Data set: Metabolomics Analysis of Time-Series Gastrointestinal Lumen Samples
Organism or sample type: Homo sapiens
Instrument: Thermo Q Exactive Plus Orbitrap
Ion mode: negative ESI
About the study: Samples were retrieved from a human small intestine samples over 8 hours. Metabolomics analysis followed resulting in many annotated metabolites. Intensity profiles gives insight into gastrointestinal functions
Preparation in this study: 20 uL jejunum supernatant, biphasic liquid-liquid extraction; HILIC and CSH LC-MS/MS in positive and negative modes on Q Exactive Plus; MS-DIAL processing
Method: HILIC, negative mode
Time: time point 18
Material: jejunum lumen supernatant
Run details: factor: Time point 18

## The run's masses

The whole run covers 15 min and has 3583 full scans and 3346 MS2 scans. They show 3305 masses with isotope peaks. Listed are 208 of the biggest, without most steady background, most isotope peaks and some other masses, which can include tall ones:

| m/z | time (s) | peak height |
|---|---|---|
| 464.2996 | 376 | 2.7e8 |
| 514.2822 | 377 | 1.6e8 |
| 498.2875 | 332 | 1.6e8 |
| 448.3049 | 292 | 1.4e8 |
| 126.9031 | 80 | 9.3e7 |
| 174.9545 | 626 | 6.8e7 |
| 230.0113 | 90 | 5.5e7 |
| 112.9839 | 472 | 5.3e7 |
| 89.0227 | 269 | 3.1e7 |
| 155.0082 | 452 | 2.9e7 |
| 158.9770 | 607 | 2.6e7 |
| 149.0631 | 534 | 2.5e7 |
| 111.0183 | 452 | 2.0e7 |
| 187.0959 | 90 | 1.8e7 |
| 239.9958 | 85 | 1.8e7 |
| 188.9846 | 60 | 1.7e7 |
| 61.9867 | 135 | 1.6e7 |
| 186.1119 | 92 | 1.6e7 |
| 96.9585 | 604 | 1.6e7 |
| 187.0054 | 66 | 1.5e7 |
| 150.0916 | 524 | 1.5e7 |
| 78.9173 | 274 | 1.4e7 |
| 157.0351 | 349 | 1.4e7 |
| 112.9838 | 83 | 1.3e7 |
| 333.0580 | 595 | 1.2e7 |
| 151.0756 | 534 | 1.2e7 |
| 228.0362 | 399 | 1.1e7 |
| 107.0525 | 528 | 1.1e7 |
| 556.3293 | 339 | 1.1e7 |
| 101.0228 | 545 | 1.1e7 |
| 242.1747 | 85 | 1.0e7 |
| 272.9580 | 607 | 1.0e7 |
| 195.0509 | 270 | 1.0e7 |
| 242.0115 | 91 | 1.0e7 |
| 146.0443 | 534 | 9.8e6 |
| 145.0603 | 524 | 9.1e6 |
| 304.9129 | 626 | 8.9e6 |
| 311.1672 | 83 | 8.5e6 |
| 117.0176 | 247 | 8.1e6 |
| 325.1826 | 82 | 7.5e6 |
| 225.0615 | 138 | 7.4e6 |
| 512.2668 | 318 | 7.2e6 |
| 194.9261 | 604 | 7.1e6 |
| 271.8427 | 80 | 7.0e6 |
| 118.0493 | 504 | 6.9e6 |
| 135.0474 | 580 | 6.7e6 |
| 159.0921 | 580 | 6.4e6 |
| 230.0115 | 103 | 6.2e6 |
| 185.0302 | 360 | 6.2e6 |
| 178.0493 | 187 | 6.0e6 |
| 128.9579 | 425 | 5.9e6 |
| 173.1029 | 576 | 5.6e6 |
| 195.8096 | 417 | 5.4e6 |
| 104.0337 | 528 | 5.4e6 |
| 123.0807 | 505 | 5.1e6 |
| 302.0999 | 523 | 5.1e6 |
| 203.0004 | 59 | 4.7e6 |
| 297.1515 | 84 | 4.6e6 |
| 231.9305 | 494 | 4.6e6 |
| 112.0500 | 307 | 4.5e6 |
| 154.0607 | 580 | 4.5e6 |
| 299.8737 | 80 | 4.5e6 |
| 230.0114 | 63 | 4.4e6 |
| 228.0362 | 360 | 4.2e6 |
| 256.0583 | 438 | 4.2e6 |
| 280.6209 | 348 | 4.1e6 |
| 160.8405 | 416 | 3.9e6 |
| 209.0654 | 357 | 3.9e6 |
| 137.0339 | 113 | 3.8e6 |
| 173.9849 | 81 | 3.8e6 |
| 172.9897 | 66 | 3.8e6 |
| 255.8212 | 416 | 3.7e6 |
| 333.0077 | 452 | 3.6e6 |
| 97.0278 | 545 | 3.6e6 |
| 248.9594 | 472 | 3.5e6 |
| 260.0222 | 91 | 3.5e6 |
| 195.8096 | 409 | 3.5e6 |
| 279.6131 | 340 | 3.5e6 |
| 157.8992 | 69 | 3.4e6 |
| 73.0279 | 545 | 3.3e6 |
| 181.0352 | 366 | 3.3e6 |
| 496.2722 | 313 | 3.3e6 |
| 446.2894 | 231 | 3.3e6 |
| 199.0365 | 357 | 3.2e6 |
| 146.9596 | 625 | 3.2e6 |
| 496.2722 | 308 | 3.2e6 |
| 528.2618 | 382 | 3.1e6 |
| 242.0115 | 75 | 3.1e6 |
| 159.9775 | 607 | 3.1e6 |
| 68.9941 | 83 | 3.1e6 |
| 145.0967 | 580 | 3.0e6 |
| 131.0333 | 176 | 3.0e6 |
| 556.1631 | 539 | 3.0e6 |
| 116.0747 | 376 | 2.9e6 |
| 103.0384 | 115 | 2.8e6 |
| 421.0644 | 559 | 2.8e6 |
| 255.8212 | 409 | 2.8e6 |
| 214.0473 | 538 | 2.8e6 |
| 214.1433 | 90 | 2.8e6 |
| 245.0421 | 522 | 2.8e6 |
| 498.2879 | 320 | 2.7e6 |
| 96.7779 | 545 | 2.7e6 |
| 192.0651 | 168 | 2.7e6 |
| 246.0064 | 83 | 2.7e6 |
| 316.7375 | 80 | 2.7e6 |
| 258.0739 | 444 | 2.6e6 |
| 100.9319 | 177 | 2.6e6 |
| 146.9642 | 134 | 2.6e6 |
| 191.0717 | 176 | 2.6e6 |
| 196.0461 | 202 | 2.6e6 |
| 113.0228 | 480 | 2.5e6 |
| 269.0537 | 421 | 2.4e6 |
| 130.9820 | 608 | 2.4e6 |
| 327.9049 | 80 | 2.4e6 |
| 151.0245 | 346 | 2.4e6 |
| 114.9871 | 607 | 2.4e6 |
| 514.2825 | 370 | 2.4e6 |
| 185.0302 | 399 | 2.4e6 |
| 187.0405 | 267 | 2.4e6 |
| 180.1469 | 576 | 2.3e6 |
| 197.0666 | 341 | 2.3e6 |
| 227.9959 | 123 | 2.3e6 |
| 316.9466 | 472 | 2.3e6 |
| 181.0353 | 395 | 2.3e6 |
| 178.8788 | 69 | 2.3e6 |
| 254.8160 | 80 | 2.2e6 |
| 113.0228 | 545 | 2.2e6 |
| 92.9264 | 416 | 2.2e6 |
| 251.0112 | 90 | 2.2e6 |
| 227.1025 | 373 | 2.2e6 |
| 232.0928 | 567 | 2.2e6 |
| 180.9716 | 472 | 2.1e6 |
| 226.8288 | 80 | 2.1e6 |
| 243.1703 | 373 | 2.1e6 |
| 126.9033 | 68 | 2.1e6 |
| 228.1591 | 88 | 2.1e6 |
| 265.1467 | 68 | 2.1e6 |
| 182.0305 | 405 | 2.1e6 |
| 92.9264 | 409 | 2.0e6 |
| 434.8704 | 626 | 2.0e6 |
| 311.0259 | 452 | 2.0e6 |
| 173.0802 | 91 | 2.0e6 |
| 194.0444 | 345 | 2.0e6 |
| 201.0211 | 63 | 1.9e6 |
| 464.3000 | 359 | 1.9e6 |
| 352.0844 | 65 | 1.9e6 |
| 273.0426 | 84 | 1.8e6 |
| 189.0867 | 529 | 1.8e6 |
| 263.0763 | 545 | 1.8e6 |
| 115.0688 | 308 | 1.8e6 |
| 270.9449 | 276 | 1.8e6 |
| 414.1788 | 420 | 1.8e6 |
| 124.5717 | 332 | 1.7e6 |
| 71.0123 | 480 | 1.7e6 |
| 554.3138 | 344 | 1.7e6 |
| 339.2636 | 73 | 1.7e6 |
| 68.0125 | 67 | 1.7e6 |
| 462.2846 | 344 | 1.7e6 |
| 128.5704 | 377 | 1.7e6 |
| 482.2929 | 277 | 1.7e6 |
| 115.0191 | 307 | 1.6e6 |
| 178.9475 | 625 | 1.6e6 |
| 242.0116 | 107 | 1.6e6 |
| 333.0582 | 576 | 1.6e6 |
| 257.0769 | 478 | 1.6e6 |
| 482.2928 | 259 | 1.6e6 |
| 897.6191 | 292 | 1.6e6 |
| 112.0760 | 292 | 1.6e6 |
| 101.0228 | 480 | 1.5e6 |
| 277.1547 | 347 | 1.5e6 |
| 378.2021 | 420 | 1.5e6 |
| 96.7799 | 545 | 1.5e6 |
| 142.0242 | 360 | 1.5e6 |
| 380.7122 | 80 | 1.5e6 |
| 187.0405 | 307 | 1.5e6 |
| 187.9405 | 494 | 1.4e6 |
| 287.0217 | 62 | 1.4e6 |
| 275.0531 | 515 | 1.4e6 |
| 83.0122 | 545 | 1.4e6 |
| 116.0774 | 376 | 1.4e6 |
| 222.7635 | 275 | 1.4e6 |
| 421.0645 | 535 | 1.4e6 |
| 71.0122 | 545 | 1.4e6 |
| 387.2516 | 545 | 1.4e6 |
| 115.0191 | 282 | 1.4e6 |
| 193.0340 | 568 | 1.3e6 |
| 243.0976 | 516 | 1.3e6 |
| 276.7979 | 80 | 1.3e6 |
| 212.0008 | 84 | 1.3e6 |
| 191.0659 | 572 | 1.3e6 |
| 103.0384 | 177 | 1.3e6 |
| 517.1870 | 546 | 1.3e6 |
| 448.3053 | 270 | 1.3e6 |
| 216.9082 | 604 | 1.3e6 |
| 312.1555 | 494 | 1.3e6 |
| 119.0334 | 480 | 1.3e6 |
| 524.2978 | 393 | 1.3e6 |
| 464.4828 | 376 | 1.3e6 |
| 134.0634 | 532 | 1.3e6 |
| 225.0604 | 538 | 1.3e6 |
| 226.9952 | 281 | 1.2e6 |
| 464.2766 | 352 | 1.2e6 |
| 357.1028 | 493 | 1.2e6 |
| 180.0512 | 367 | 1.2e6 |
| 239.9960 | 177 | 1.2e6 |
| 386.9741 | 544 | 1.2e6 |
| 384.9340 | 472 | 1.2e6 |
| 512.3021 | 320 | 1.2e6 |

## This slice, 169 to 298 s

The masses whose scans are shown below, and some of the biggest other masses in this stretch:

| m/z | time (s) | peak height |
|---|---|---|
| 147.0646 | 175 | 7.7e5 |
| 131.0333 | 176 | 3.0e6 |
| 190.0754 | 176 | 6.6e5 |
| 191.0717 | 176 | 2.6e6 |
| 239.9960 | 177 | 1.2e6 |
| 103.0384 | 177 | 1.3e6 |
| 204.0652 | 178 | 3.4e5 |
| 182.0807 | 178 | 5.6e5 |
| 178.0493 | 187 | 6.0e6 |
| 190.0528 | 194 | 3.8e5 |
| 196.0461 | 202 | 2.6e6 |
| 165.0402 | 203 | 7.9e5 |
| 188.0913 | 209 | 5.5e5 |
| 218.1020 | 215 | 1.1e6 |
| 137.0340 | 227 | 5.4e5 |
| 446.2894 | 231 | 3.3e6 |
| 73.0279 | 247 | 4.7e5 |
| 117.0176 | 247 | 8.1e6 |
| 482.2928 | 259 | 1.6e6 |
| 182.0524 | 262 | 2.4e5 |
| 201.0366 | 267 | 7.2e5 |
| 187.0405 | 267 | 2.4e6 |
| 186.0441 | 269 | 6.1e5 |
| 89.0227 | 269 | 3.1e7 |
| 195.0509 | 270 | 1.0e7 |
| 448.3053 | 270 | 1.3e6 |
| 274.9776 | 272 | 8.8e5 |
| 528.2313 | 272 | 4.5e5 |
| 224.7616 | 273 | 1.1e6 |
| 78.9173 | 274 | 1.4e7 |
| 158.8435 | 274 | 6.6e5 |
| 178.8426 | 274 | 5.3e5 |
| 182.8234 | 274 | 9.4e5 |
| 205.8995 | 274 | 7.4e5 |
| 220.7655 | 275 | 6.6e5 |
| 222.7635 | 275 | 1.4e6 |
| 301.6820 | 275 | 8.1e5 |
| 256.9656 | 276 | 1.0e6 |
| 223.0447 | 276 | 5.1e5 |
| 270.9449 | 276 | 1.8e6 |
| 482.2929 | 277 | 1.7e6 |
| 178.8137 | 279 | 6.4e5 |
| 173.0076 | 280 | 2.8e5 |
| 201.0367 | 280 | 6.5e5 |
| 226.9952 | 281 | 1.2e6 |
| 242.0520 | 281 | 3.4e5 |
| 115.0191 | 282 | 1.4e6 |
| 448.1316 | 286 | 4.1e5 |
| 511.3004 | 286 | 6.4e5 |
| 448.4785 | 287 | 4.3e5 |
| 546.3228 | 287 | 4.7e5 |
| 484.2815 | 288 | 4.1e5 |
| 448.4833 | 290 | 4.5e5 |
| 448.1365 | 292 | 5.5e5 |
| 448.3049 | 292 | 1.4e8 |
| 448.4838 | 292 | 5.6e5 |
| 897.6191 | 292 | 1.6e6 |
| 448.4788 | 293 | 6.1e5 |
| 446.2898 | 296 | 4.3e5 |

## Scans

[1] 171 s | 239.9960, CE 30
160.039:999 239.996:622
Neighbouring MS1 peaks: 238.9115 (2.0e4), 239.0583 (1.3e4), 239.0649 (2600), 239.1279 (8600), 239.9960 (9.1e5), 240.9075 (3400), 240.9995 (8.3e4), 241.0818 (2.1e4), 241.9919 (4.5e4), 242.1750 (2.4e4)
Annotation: Ion C9H6NO5S-, likely [M-H]- of C9H7NO5S; structure open. Confidence 1.00.
Peaks: 160.039 C9H6NO2- loss of SO3; 239.996 C9H6NO5S- precursor
Ranked candidates for C9H7NO5S [M-H]-: (8-hydroxyquinolin-5-yl) hydrogen sulfate, O=S(=O)(O)Oc1ccc(O)c2ncccc12 15%; 2,8-Quinolinediol 2-sulfate, O=S(=O)(O)Oc1ccc2cccc(O)c2n1 5%; other 80%

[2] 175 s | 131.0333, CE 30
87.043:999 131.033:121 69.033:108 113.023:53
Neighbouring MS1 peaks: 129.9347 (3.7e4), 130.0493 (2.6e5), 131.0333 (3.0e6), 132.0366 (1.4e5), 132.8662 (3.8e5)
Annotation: The ion is C5H7O4-. Confidence 1.00.
Peaks: 69.033 C4H5O- loss of CH2O3; 87.043 C4H7O2- loss of CO2; 113.023 C5H5O3- loss of H2O; 131.033 C5H7O4- precursor

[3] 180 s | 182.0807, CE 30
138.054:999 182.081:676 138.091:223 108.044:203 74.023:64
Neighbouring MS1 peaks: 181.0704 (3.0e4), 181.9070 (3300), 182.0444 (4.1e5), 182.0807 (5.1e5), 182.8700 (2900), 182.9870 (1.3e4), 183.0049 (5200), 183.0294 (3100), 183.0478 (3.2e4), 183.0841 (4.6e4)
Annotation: Neutral losses: CO2 to 138.091. Tentative formulas, best first: C9H12NO3- 0.86. Top candidate: [M-H]- of C9H13NO3. If C9H12NO3-: fragment formulas: 138.091 C8H12NO-, 138.054 C7H8NO2-, 108.044 C6H6NO-, 74.023 C2H4NO2-. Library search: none.

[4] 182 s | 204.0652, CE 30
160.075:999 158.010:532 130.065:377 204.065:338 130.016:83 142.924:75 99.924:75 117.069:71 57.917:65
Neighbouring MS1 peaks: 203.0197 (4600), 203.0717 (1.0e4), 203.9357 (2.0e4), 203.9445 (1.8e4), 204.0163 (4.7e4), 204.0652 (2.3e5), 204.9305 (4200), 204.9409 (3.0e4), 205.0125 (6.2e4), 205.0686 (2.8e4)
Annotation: The ion is C11H10NO3-. Confidence 0.98.
Peaks: 117.069 C9H9- loss of C2HNO3; 130.065 C9H8N- loss of C2H2O3; 160.075 C10H10NO- loss of CO2; 204.065 C11H10NO3- precursor

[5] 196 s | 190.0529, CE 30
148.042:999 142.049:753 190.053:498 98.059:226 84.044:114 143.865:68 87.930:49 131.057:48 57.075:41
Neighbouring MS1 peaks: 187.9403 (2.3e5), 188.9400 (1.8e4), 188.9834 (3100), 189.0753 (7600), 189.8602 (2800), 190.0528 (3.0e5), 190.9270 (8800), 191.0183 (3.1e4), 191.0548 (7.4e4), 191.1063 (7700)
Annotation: Neutral losses: C2H2O to 148.042, CH4S to 142.049. By mass alone: 142.049 C6H8NO3-. No confident formula. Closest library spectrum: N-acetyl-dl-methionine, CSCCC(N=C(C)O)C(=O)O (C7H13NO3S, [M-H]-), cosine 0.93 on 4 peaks; too weak to name it.

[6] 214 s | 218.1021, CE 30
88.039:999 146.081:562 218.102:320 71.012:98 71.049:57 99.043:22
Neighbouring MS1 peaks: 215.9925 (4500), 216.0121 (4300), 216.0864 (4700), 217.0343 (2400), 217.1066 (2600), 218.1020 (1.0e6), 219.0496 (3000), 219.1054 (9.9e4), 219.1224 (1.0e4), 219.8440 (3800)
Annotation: pantothenic acid, C9H17NO5, [M-H]-, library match (level 2). SMILES CC(C)(CO)C(O)C(=O)NCCC(=O)O Regioisomers cannot be ruled out by MS2. (Organic oxygen compounds > Organooxygen compounds).
Peaks: 71.012 C3H3O2-; 71.049 C4H7O- (*C(C)(C)CO); 88.039 C3H6NO2-; 99.043 C5H7O2-; 146.081 C6H12NO3- (*NC(=O)C(O)C(C)(C)CO); 218.102 C9H16NO5- precursor

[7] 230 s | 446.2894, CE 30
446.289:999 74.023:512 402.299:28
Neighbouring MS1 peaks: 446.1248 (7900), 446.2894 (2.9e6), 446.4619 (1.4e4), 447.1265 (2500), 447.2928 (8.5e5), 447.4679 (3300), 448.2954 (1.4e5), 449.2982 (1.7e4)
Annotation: Ion C26H40NO5-, likely [M-H]- of C26H41NO5; structure open. Confidence 0.95. Likely class: Steroids and steroid derivatives.
Peaks: 74.023 C2H4NO2-; 402.299 C25H40NO3- loss of CO2; 446.289 C26H40NO5- precursor
Ranked candidates for C26H41NO5 [M-H]-: 7-oxo-glycolithocholate, CC(CCC(=O)NCC(=O)O)C1CCC2C3C(=O)CC4CC(O)CCC4(C)C3CCC12C 20%; CC(CCC(=O)NCC(=O)O)C1CCC2C3CCC4CC(=O)CCC4(C)C3CC(O)C12C (in silico) 5%; other 75%

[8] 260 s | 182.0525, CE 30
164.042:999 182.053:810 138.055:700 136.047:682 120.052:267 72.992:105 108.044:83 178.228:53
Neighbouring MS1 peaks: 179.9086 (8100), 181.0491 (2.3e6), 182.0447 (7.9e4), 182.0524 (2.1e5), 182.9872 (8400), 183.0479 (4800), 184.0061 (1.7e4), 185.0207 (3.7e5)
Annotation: Neutral losses: H2O to 164.042, CH2O2 to 136.047. By mass alone: 72.992 C2HO3-. No confident formula. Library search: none.

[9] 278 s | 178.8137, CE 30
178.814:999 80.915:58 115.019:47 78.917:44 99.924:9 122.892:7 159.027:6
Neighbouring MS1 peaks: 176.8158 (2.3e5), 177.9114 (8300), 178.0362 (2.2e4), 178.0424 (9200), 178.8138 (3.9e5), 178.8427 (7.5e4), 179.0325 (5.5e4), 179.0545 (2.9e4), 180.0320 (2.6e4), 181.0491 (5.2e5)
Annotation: Likely inorganic or metal-containing ion. Confidence 0.80.

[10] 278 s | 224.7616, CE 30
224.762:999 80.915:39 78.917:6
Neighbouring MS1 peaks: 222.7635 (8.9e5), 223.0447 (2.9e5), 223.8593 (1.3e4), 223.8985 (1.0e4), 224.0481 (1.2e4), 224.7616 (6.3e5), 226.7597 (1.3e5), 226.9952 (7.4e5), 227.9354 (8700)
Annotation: Likely inorganic or metal-containing ion. This scan alone may not settle the call. Confidence 0.78.

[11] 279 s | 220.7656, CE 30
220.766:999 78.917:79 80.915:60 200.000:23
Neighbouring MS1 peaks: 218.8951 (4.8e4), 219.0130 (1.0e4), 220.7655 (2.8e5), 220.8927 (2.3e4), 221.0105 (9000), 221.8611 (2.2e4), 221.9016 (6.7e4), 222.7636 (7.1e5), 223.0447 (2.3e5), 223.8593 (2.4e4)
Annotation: Likely inorganic or metal-containing ion. This scan alone may not settle the call. Confidence 0.78.

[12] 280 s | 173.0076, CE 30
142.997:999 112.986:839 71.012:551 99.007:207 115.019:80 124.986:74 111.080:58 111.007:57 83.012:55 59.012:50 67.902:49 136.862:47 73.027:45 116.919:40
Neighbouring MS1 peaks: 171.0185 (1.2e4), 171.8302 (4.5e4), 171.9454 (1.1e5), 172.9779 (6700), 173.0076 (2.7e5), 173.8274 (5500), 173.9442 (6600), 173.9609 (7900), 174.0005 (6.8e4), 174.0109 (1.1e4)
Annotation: Level 2: Dehydroascorbic acid | C6H6O6 | [M-H]- | O=C1OC(C(O)CO)C(=O)C1=O Isomers are not excluded. Compound class: Organoheterocyclic compounds > Lactones.
Peaks: 59.012 C2H3O2- acetate or sugar cross-ring ion; 71.012 C3H3O2-; 83.012 C4H3O2- loss of C2H2O4; 99.007 C4H3O3- loss of C2H2O3; 111.007 C5H3O3- loss of CH2O3; 112.986 C4HO4- (*C1OC(=O)C(=O)C1=O); 142.997 C5H3O5- loss of CH2O

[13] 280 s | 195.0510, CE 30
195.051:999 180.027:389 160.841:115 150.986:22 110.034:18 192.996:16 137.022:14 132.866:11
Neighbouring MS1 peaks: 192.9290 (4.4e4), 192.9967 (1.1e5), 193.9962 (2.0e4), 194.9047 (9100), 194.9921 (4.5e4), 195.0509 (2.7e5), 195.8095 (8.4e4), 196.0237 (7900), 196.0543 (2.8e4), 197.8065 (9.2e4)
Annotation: Tentatively 1,7-dimethyluric acid, Cn1c(=O)[nH]c2[nH]c(=O)n(C)c2c1=O (C7H8N4O3, [M-H]-). Confidence 0.57. Likely class: Imidazopyrimidines.
Peaks: 110.034 C4H4N3O- loss of C3H3NO2; 180.027 C6H4N4O3-•; 195.051 C7H7N4O3- precursor
Ranked candidates for C7H8N4O3 [M-H]-: 1,7-dimethyluric acid, Cn1c(=O)[nH]c2[nH]c(=O)n(C)c2c1=O 57%; 6,8-dihydroxy-3,7-dimethylpurin-2-one, Cn1c(=O)[nH]c(=O)c2c1[nH]c(=O)n2C 7%; 1,3-dimethyluric acid, Cn1c(=O)c2[nH]c(=O)[nH]c2n(C)c1=O 5%; other 31%

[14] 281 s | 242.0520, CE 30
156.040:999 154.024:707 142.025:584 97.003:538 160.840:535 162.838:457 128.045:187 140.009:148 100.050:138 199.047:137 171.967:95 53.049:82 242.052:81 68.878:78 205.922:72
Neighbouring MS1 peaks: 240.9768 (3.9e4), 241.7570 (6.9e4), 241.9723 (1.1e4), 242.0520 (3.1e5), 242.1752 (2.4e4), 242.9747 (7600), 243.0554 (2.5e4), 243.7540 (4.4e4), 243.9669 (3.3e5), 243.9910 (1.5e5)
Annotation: Tentative composition C7H8N5O5-. Confidence 0.79.
Peaks: 97.003 C3HN2O2-; 100.050 C3H6N3O-; 128.045 C4H6N3O2-; 140.009 C4H2N3O3-; 142.025 C4H4N3O3-; 154.024 C5H4N3O3- loss of C2H4N2O2; 156.040 C5H6N3O3- loss of C2H2N2O2; 242.052 C7H8N5O5- precursor

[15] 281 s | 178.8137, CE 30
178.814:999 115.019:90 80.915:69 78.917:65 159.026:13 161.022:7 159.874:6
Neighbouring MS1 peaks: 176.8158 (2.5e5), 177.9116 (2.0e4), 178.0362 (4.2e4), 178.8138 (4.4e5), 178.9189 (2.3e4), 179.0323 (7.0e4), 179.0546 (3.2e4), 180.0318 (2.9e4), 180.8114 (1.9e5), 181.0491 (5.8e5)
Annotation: Likely inorganic or metal-containing ion. Confidence 0.80.

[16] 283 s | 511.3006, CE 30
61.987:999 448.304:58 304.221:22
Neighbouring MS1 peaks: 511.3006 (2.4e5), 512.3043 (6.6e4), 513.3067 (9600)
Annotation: Tentative formulas, best first: C26H43N2O8- 0.19. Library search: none.

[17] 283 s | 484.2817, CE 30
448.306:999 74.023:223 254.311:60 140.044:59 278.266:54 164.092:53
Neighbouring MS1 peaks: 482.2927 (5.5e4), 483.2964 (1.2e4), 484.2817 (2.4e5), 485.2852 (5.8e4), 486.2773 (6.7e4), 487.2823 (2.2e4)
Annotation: Tentative composition C26H43ClNO5-.

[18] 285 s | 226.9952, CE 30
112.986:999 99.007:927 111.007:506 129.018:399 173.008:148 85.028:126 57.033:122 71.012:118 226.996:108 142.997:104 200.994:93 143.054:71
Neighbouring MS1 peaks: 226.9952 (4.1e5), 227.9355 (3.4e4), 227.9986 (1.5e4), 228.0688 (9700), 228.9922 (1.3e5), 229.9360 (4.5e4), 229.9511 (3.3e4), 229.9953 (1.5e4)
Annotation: Ion C6H8ClO7-, likely [M-H]- of C6H9ClO7; structure open. Confidence 0.80.
Peaks: 57.033 C3H5O-; 71.012 C3H3O2-; 85.028 C4H5O2-; 99.007 C4H3O3-; 111.007 C5H3O3-; 112.986 C4HO4-; 129.018 C5H5O4- loss of CH3ClO3; 142.997 C5H3O5-; 173.008 C6H5O6-; 226.996 C6H8ClO7- precursor
Ranked candidates: O=C1OC(C(O)CO)C2(O)OC12O as [M+Cl]- 8%; 5-[(1S)-1,2-dihydroxyethyl]-4-hydroperoxyoxolane-2,3-dione, O=C1OC(C(O)CO)C(OO)C1=O as [M+Cl]- 7%; 5-[(1S)-1,2-dihydroxyethyl]-3,3-dihydroxyoxolane-2,4-dione, O=C1OC(C(O)CO)C(=O)C1(O)O as [M+Cl]- 6%; O=C(O)C(O)C(O)C(Cl)C(O)C(=O)O as [M-H]- (in silico) 4%; other 75%

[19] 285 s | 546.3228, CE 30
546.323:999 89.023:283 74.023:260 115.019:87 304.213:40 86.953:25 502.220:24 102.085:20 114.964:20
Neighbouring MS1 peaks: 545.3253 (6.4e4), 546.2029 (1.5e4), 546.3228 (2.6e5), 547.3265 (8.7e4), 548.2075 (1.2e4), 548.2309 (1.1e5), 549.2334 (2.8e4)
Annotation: By mass alone: 89.023 C3H5O3-, 74.023 C2H4NO2-. Commonly read as 89.023 (lactate), 74.023 (glycinate), though other structures fit. No confident formula. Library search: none.

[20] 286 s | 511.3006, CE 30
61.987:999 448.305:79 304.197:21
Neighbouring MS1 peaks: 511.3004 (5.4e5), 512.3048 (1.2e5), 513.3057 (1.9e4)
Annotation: Tentative formulas, best first: C26H43N2O8- 0.19. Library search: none.

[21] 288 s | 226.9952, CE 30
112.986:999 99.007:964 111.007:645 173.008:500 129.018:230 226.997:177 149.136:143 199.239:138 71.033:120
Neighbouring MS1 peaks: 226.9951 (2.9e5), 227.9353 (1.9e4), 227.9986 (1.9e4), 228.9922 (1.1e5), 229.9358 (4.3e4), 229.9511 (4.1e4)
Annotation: Ion C6H8ClO7-, likely [M-H]- of C6H9ClO7; structure open. This scan alone may not settle the call. Confidence 0.75.
Peaks: 99.007 C4H3O3-; 111.007 C5H3O3-; 112.986 C4HO4-; 129.018 C5H5O4- loss of CH3ClO3; 173.008 C6H5O6-; 226.997 C6H8ClO7- precursor
Ranked candidates: O=C1OC(C(O)CO)C2(O)OC12O as [M+Cl]- 6%; 5-[(1S)-1,2-dihydroxyethyl]-4-hydroperoxyoxolane-2,3-dione, O=C1OC(C(O)CO)C(OO)C1=O as [M+Cl]- 5%; 5-[(1S)-1,2-dihydroxyethyl]-3,3-dihydroxyoxolane-2,4-dione, O=C1OC(C(O)CO)C(=O)C1(O)O as [M+Cl]- 5%; O=C(O)C(O)C(O)C(Cl)C(O)C(=O)O as [M-H]- (in silico) 3%; other 81%

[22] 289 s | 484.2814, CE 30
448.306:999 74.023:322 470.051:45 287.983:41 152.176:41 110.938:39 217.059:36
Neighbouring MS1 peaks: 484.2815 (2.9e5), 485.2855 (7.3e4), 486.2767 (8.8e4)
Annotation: Tentative composition C26H43ClNO5-.

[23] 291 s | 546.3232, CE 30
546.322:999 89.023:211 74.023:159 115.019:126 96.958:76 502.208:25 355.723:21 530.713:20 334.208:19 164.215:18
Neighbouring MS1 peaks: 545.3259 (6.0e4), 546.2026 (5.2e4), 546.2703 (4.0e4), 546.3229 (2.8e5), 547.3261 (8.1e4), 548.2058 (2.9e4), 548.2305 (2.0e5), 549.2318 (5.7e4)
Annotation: By mass alone: 89.023 C3H5O3-, 74.023 C2H4NO2-. Commonly read as 89.023 (lactate), 74.023 (glycinate), though other structures fit. No confident formula. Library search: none.

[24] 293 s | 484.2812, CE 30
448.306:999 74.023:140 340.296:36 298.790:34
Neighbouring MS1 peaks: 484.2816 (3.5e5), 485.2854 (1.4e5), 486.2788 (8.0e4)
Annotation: Tentative composition C26H43ClNO5-.

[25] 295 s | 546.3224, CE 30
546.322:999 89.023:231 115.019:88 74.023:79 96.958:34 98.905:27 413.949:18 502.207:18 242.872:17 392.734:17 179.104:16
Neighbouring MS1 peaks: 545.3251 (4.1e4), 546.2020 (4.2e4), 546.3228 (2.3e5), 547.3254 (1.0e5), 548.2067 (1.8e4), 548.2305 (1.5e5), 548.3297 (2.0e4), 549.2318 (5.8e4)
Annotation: By mass alone: 89.023 C3H5O3-, 74.023 C2H4NO2-. Commonly read as 89.023 (lactate), 74.023 (glycinate), though other structures fit. No confident formula. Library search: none.

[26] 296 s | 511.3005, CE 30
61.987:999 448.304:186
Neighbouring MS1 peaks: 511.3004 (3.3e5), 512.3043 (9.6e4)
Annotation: Tentative formulas, best first: C26H43N2O8- 0.37. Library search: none.

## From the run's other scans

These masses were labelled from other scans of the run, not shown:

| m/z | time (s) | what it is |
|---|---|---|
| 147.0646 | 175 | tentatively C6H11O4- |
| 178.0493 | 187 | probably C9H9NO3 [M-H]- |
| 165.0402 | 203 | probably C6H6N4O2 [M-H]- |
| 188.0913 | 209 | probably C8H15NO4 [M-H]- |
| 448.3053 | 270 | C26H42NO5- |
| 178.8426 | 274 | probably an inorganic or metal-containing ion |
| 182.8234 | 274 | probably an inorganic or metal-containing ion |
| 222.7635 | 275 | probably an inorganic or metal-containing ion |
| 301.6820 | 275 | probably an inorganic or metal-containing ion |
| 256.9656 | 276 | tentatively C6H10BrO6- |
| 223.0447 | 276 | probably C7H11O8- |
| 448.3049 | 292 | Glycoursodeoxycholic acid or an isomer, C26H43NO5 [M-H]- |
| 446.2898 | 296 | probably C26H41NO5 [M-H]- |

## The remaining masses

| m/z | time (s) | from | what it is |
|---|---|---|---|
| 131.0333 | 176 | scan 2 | C5H7O4- |
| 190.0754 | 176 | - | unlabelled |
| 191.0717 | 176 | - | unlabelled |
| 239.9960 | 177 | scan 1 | probably C9H7NO5S [M-H]- |
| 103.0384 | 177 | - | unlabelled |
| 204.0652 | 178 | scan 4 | C11H10NO3- |
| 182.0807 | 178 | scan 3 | unlabelled |
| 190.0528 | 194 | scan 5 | unlabelled |
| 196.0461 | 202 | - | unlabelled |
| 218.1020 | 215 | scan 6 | putatively pantothenic acid, C9H17NO5 [M-H]- |
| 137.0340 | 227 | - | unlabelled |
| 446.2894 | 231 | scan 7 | probably C26H41NO5 [M-H]- |
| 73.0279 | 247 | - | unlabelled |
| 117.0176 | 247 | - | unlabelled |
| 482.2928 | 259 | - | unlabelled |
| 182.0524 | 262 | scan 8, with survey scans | probably an isotope peak of 181.0491 |
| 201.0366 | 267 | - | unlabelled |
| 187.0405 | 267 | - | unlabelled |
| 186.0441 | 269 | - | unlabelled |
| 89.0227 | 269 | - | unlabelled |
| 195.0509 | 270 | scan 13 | tentatively 1,7-dimethyluric acid, C7H8N4O3 [M-H]- |
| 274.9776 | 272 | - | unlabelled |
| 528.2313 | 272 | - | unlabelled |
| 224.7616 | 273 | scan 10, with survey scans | probably an isotope peak of 222.7635 |
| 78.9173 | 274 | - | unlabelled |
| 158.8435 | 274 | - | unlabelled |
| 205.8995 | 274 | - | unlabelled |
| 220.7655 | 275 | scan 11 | probably an inorganic or metal-containing ion |
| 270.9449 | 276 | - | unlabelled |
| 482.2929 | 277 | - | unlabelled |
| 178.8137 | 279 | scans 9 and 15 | probably an inorganic or metal-containing ion |
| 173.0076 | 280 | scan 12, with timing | putatively Dehydroascorbic acid, C6H6O6 [M-H]-, though it may just be an in-source fragment of the molecule that gives 226.9952 (C6H9ClO7) |
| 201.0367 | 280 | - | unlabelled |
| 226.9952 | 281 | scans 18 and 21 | probably C6H9ClO7 [M-H]- |
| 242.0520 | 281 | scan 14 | tentatively C7H8N5O5- |
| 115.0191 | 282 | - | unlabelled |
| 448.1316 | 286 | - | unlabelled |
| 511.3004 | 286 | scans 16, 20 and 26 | unlabelled |
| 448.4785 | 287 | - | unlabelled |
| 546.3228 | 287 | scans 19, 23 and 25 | unlabelled |
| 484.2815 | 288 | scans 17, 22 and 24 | tentatively C26H43ClNO5- |
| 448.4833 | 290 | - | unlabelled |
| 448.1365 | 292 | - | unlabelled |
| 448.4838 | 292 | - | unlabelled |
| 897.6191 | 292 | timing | probably [2M-H]- of the molecule that gives 448.3049 (Glycoursodeoxycholic acid or an isomer) |
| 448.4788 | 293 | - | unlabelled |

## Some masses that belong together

- At 292 s, 2 masses probably come from one molecule, Glycoursodeoxycholic acid or an isomer (C26H43NO5): 448.3049 [M-H]- and 897.6191 [2M-H]-.